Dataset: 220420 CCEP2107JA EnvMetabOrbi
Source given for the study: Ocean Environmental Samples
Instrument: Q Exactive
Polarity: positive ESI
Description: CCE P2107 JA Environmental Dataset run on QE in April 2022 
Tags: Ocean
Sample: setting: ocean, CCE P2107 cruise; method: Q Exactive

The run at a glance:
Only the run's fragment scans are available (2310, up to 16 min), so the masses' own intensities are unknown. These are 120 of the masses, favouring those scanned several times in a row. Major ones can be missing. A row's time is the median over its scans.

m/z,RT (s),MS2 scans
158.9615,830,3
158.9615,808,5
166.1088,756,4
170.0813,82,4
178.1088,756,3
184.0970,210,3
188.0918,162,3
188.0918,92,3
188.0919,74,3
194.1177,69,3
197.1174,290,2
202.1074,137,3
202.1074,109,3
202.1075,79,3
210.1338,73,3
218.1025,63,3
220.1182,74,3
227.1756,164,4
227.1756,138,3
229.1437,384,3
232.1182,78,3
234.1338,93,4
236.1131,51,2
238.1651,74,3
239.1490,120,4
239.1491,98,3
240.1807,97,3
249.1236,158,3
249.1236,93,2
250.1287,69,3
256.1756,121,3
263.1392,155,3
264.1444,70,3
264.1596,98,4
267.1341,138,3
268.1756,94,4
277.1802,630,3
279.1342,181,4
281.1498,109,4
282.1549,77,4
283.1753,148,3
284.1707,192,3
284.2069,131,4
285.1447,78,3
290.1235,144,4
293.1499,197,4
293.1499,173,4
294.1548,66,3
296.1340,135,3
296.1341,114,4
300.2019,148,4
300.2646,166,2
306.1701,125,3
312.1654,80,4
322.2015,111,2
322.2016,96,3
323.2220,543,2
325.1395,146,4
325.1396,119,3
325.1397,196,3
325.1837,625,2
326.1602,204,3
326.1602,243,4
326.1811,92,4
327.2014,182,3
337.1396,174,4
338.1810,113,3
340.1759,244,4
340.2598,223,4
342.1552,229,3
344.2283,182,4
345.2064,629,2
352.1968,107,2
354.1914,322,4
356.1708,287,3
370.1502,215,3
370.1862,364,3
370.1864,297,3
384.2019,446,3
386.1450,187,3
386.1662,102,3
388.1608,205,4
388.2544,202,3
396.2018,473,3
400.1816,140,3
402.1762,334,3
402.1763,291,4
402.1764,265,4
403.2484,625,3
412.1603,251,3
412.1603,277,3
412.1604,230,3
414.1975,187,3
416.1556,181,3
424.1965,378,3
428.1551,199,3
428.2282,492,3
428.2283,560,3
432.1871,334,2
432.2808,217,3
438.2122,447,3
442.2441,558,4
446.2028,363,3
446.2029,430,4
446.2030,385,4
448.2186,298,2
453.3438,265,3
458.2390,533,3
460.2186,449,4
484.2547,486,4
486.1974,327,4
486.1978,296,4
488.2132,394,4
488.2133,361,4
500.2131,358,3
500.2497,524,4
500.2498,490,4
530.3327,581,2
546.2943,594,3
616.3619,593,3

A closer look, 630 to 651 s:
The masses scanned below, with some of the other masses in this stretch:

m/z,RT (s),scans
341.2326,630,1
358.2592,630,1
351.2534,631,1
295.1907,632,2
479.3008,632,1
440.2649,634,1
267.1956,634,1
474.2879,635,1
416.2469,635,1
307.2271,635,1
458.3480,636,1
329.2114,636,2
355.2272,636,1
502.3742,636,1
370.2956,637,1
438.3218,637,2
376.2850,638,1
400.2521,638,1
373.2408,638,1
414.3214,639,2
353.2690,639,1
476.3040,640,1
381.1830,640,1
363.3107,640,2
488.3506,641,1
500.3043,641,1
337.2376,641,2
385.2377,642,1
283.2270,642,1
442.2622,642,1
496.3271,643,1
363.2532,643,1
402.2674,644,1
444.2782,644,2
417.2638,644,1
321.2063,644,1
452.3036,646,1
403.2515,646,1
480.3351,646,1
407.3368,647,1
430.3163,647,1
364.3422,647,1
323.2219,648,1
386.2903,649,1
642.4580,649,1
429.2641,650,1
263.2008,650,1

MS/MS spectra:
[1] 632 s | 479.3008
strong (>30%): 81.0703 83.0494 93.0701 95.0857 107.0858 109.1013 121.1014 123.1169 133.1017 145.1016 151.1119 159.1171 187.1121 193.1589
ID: Assigned product ions: 145.1016 C11H13+, 109.1013 C8H13+, 107.0858 C8H11+, 83.0494 C5H7O+. Ion formula C27H43O7+; adduct and structure open. Estimated probability 1.00.

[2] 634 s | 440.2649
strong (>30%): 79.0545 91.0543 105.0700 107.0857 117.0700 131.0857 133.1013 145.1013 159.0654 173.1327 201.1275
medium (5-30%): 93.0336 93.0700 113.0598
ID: Likely formula C23H34O7 ([M+NH4]+, ion C23H38NO7+). Estimated probability 0.99.

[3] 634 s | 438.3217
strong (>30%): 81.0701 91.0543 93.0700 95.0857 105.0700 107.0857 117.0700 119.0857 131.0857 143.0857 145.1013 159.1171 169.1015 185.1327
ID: Fragments: 145.1013 C11H13+, 131.0857 C10H11+, 119.0857 C9H11+. Ion formula C25H44NO5+; adduct and structure open. Estimated probability 0.99.

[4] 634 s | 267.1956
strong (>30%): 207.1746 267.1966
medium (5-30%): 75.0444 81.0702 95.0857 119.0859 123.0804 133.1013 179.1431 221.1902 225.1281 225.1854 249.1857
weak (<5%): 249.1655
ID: Assigned ions: 221.1902 C15H25O+, 207.1746 C14H23O+. Ion formula C16H27O3+; adduct and structure open. Estimated probability 1.00.

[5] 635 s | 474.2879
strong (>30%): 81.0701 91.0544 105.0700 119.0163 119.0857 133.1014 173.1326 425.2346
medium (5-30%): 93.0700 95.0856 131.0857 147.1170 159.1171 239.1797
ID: Fragments: 173.1326 C13H17+, 119.0163 C4H7O2S+. Likely formula C24H40O6S ([M+NH4]+, ion C24H44NO6S+). Estimated probability 0.84.

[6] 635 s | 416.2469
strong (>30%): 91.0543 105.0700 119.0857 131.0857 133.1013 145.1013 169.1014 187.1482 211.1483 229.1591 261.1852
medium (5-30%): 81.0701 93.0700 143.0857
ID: Fragments: 145.1013 C11H13+, 91.0543 C7H7+. Likely formula C21H34O5S ([M+NH4]+, ion C21H38NO5S+). Estimated probability 0.75.

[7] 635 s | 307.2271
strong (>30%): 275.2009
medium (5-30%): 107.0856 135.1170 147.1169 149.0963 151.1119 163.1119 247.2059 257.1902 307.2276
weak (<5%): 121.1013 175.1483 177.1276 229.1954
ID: Fragment formulas: 275.2009 C18H27O2+, 247.2059 C17H27O+, 163.1119 C11H15O+. Likely formula C19H30O3 ([M+H]+, ion C19H31O3+). Estimated probability 0.92.

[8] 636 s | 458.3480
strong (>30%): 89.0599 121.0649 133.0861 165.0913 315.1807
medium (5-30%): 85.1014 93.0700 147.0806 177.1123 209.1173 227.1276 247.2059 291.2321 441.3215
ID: Assigned ions: 315.1807 C16H27O6+, 121.0649 C8H9O+. Likely formula C25H44O6 ([M+NH4]+, ion C25H48NO6+). Estimated probability 1.00. Likely class: Benzene and substituted derivatives.
Candidates for C25H44O6 [M+NH4]+, with the chance of each:
  CCCCCCC(C)(C)c1ccc(OCCOCCOCCOCCOCCO)cc1: 28%
  CCCCCCCCCc1ccc(OCCOCCOCCOCCOCCO)cc1: 14%
  none of these: 58%

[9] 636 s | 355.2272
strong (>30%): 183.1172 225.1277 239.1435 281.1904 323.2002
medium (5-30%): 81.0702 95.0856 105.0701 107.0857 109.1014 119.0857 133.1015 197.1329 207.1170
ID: Assigned product ions: 281.1904 C20H25O+, 239.1435 C17H19O+, 225.1277 C16H17O+, 183.1172 C14H15+. Ion formula C23H31O3+; adduct and structure open. Estimated probability 1.00.

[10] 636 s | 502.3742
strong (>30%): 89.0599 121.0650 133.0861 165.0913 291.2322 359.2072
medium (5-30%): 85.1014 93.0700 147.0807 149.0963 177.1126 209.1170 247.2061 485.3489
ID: Likely formula C27H48O7 ([M+NH4]+, ion C27H52NO7+). Estimated probability 0.97. Likely class: Benzene and substituted derivatives.
Candidates for C27H48O7 [M+NH4]+, with the chance of each:
  CCCCCCC(C)(C)c1ccc(OCCOCCOCCOCCOCCOCCO)cc1: 21%
  CCCCCCCCCc1ccc(OCCOCCOCCOCCOCCOCCO)cc1: 14%
  none of these: 65%

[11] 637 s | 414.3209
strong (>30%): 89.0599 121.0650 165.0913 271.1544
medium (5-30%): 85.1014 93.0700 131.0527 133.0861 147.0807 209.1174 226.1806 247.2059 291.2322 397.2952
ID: Peaks explained: 271.1544 C14H23O5+, 165.0913 C10H13O2+, 121.0650 C8H9O+, 85.1014 C6H13+. Likely formula C23H40O5 ([M+NH4]+, ion C23H44NO5+). Estimated probability 0.98.

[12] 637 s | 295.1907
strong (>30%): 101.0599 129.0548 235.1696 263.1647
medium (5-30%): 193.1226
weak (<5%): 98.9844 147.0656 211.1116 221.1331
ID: Peaks explained: 263.1647 C16H23O3+, 235.1696 C15H23O2+, 129.0548 C6H9O3+, 101.0599 C5H9O2+. Likely formula C17H26O4 ([M+H]+, ion C17H27O4+). Estimated probability 0.95.

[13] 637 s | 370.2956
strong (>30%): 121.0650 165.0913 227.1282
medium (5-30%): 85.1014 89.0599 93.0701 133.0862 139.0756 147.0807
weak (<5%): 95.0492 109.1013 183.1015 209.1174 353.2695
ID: Fragments: 227.1282 C12H19O4+, 165.0913 C10H13O2+, 139.0756 C8H11O2+, 121.0650 C8H9O+, 93.0701 C7H9+, 85.1014 C6H13+. Likely formula C21H36O4 ([M+NH4]+, ion C21H40NO4+). Estimated probability 0.99. Likely class: Phenol ethers.
Candidates for C21H36O4 [M+NH4]+, with the chance of each:
  CCCCCCC(C)(C)c1ccc(OCCOCCOCCO)cc1: 29%
  none of these: 71%

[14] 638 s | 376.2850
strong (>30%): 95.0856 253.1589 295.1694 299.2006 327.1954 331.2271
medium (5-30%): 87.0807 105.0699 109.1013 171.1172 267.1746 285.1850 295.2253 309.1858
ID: Ion formula C23H38NO3+; adduct and structure open. A better scan would help confirm this. Estimated probability 0.97.

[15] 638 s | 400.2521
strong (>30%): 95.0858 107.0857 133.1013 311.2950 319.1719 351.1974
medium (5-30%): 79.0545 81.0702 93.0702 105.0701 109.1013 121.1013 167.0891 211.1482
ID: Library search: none. No confident formula. Low-mass fragments fit 133.1013 C10H13+, 107.0857 C8H11+, 105.0701 C8H9+, 95.0858 C7H11+, 81.0702 C6H9+.

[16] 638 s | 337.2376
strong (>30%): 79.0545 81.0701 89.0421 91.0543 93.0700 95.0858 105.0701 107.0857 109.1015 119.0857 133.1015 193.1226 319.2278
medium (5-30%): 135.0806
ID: Fragment formulas: 319.2278 C20H31O3+, 193.1226 C12H17O2+, 107.0857 C8H11+, 81.0701 C6H9+. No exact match. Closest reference: FA 18:2;O3 ([M+H-2H2O]+ 293.2111), shifted by +44.0262 (+C2H4O). Ion formula C20H33O4+. The link is tentative.

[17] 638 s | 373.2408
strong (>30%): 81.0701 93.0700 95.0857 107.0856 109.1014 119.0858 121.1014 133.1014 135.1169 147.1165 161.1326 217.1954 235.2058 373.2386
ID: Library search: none. Tentative formulas, best first: C20H37O4S+ 0.38. Low-mass fragments fit 133.1014 C10H13+, 109.1014 C8H13+, 107.0856 C8H11+, 95.0857 C7H11+, 81.0701 C6H9+.

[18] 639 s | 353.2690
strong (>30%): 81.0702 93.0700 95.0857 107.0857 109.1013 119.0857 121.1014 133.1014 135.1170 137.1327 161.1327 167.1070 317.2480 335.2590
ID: Elutes with scan 13, and together they fit one molecule, C21H36O4, as [M+NH4]+ there and [M+H]+ here. That would make the ion C21H37O4+.

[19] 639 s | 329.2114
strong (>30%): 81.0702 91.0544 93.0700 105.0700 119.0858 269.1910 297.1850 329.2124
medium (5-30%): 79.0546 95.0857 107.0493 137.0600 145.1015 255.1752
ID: Assigned product ions: 297.1850 C20H25O2+, 269.1910 C19H25O+, 119.0858 C9H11+, 105.0700 C8H9+, 93.0700 C7H9+, 81.0702 C6H9+. Ion formula C21H29O3+; adduct and structure open. Estimated probability 1.00.

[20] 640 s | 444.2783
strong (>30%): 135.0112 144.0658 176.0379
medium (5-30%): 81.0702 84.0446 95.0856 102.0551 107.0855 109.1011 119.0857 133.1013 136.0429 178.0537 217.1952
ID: Tentative composition C23H42NO5S+. A better scan would help confirm this. Estimated probability 0.74.

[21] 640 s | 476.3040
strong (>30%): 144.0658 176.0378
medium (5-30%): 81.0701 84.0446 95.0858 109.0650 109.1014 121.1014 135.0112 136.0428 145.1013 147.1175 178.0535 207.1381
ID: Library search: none. Tentative formulas, best first: C24H46NO6S+ 0.79. If C24H46NO6S+: assigned ions: 207.1381 C13H19O2+, 176.0378 C6H10NO3S+, 144.0658 C6H10NO3+, 135.0112 C4H7O3S+.

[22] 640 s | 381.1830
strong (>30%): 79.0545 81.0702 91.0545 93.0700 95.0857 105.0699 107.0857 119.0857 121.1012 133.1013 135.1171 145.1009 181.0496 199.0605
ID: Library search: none. Tentative formulas, best first: C20H30O5P+ 0.29. Low-mass fragments fit 135.1171 C10H15+, 107.0857 C8H11+, 95.0857 C7H11+, 93.0700 C7H9+, 81.0702 C6H9+.

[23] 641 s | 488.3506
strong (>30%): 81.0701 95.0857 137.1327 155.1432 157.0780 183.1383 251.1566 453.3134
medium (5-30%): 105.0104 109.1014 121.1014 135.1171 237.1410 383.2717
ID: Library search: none. Tentative formulas, best first: C27H51ClNO4+ 0.44. Mass differences fit H2O + NH3 to 453.3134. Low-mass fragments fit 155.1432 C10H19O+, 137.1327 C10H17+, 109.1014 C8H13+, 95.0857 C7H11+, 81.0701 C6H9+.

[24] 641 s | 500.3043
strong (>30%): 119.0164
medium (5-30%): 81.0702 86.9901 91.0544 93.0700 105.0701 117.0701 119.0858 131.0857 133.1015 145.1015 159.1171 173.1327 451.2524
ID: Fragment formulas: 451.2524 C25H39O5S+, 131.0857 C10H11+, 119.0164 C4H7O2S+. Likely formula C26H42O6S ([M+NH4]+, ion C26H46NO6S+). Estimated probability 0.92.

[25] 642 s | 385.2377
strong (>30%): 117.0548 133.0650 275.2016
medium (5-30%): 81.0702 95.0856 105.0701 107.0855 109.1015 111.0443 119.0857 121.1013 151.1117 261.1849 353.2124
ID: Assigned ions: 275.2016 C18H27O2+, 133.0650 C9H9O+, 117.0548 C5H9O3+, 111.0443 C6H7O2+. Ion formula C24H33O4+; adduct and structure open. Estimated probability 1.00.

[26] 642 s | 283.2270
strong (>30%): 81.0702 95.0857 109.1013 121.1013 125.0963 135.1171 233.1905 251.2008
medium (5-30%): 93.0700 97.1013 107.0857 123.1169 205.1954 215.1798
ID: Peaks explained: 251.2008 C16H27O2+, 125.0963 C8H13O+. Tentatively the lipid FA 16:2;O methyl ester (C17H30O3, [M+H]+). Estimated probability 0.83.

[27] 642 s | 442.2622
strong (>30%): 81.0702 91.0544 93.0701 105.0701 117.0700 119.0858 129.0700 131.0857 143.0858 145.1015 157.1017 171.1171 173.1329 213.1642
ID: Likely formula C23H36O5S ([M+NH4]+, ion C23H40NO5S+). Estimated probability 0.73.

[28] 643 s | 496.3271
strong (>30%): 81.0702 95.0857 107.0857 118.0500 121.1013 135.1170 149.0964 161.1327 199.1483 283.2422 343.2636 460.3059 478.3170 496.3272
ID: Fragment formulas: 478.3170 C27H44NO6+, 460.3059 C27H42NO5+, 343.2636 C23H35O2+, 283.2422 C21H31+, 118.0500 C4H8NO3+, 95.0857 C7H11+. Ion formula C27H46NO7+; adduct and structure open. Estimated probability 0.98.

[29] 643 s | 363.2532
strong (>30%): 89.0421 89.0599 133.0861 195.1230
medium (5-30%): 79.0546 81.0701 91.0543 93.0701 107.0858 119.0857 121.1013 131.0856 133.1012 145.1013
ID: Assigned product ions: 131.0856 C10H11+, 107.0858 C8H11+, 93.0701 C7H9+, 81.0701 C6H9+. Likely formula C22H34O4 ([M+H]+, ion C22H35O4+). Estimated probability 0.94.

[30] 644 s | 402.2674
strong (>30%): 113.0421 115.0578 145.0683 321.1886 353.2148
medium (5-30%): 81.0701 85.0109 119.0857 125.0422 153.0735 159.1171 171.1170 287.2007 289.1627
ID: Fragment formulas: 353.2148 C20H33O3S+, 321.1886 C19H29O2S+, 145.0683 C7H13OS+, 115.0578 C6H11S+, 113.0421 C6H9S+, 81.0701 C6H9+. Likely formula C21H36O4S ([M+NH4]+, ion C21H40NO4S+). Estimated probability 0.92.

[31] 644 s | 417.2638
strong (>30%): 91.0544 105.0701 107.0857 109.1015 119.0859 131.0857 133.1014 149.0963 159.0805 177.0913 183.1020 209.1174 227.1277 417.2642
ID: Peaks explained: 227.1277 C12H19O4+, 209.1174 C12H17O3+, 183.1020 C10H15O3+, 177.0913 C11H13O2+, 149.0963 C10H13O+, 131.0857 C10H11+. Ion formula C25H37O5+; adduct and structure open. Estimated probability 1.00.

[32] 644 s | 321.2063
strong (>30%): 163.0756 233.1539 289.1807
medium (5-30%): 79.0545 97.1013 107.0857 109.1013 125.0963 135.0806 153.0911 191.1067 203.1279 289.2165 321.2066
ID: Assigned product ions: 289.1807 C18H25O3+, 233.1539 C15H21O2+, 163.0756 C10H11O2+. Likely formula C19H28O4 ([M+H]+, ion C19H29O4+). Estimated probability 0.98.

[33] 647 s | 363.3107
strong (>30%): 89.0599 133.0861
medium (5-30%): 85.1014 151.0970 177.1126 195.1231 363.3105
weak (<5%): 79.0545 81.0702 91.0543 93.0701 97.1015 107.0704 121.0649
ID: Fragments: 195.1231 C8H19O5+, 151.0970 C6H15O4+, 107.0704 C4H11O3+, 85.1014 C6H13+. [M+H]+ of C20H42O5; a weak lead is 3,6,9,12-Tetraoxatetracosan-1-ol, CCCCCCCCCCCCOCCOCCOCCOCCO or something close to it. Estimated probability 0.58. Likely class: Organooxygen compounds.
Candidates for C20H42O5 [M+H]+, with the chance of each:
  3,6,9,12-Tetraoxatetracosan-1-ol, CCCCCCCCCCCCOCCOCCOCCOCCO: 30%
  2-[2-[2-[2-(3-methylundecoxy)ethoxy]ethoxy]ethoxy]ethanol, CCCCCCCCC(C)CCOCCOCCOCCOCCO: 3%
  none of these: 67%

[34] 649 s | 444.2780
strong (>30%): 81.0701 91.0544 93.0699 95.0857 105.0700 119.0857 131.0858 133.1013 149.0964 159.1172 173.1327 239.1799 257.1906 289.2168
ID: Assigned ions: 289.2168 C19H29O2+, 239.1799 C18H23+, 173.1327 C13H17+, 133.1013 C10H13+. Tentative composition C23H42NO5S+. Estimated probability 0.75.

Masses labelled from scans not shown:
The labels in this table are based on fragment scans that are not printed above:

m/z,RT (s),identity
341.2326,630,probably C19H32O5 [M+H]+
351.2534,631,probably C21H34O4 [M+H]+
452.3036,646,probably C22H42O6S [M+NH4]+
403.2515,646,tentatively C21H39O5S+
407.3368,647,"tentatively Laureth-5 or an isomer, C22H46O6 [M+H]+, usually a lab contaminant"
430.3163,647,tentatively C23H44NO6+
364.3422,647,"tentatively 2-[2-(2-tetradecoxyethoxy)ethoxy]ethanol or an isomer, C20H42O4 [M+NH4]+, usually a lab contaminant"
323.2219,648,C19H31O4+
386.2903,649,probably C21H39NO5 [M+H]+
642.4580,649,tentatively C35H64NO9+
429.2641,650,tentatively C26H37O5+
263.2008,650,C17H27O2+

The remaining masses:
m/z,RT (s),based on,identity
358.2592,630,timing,probably [M+NH4]+ of the molecule that gives 341.2326 (C19H32O5)
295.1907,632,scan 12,probably C17H26O4 [M+H]+
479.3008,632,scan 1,C27H43O7+
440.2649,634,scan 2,probably C23H34O7 [M+NH4]+
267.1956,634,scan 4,C16H27O3+
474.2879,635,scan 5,probably C24H40O6S [M+NH4]+
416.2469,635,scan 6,probably C21H34O5S [M+NH4]+
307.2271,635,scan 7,probably C19H30O3 [M+H]+
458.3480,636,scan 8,probably C25H44O6 [M+NH4]+
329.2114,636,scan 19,C21H29O3+
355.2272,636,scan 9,C23H31O3+
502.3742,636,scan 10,probably C27H48O7 [M+NH4]+
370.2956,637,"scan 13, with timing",probably [M+NH4]+ of the molecule that gives 353.2690 (C21H36O4)
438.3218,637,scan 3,C25H44NO5+
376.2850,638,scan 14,probably C23H38NO3+
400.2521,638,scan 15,unlabelled
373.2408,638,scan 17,unlabelled
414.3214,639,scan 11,probably C23H40O5 [M+NH4]+
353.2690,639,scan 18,probably C21H36O4 [M+H]+
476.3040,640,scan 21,unlabelled
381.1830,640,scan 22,unlabelled
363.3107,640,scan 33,"tentatively 3,6,9,12-Tetraoxatetracosan-1-ol or an isomer, C20H42O5 [M+H]+, usually a lab contaminant"
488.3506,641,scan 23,unlabelled
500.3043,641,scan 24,probably C26H42O6S [M+NH4]+
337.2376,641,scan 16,C20H33O4+
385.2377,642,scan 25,C24H33O4+
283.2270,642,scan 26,"tentatively FA 16:2;O methyl ester, C17H30O3 [M+H]+"
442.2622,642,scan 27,probably C23H36O5S [M+NH4]+
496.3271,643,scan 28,C27H46NO7+
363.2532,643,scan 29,probably C22H34O4 [M+H]+
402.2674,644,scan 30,probably C21H36O4S [M+NH4]+
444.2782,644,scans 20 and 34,tentatively C23H42NO5S+
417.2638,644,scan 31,C25H37O5+
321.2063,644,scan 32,probably C19H28O4 [M+H]+
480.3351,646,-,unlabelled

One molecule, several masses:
- At 630 s, 2 masses probably come from one molecule, C19H32O5: 341.2326 [M+H]+ and 358.2592 [M+NH4]+.
- At 639 s, 2 masses probably come from one molecule, C21H36O4: 353.2690 [M+H]+ and 370.2956 [M+NH4]+.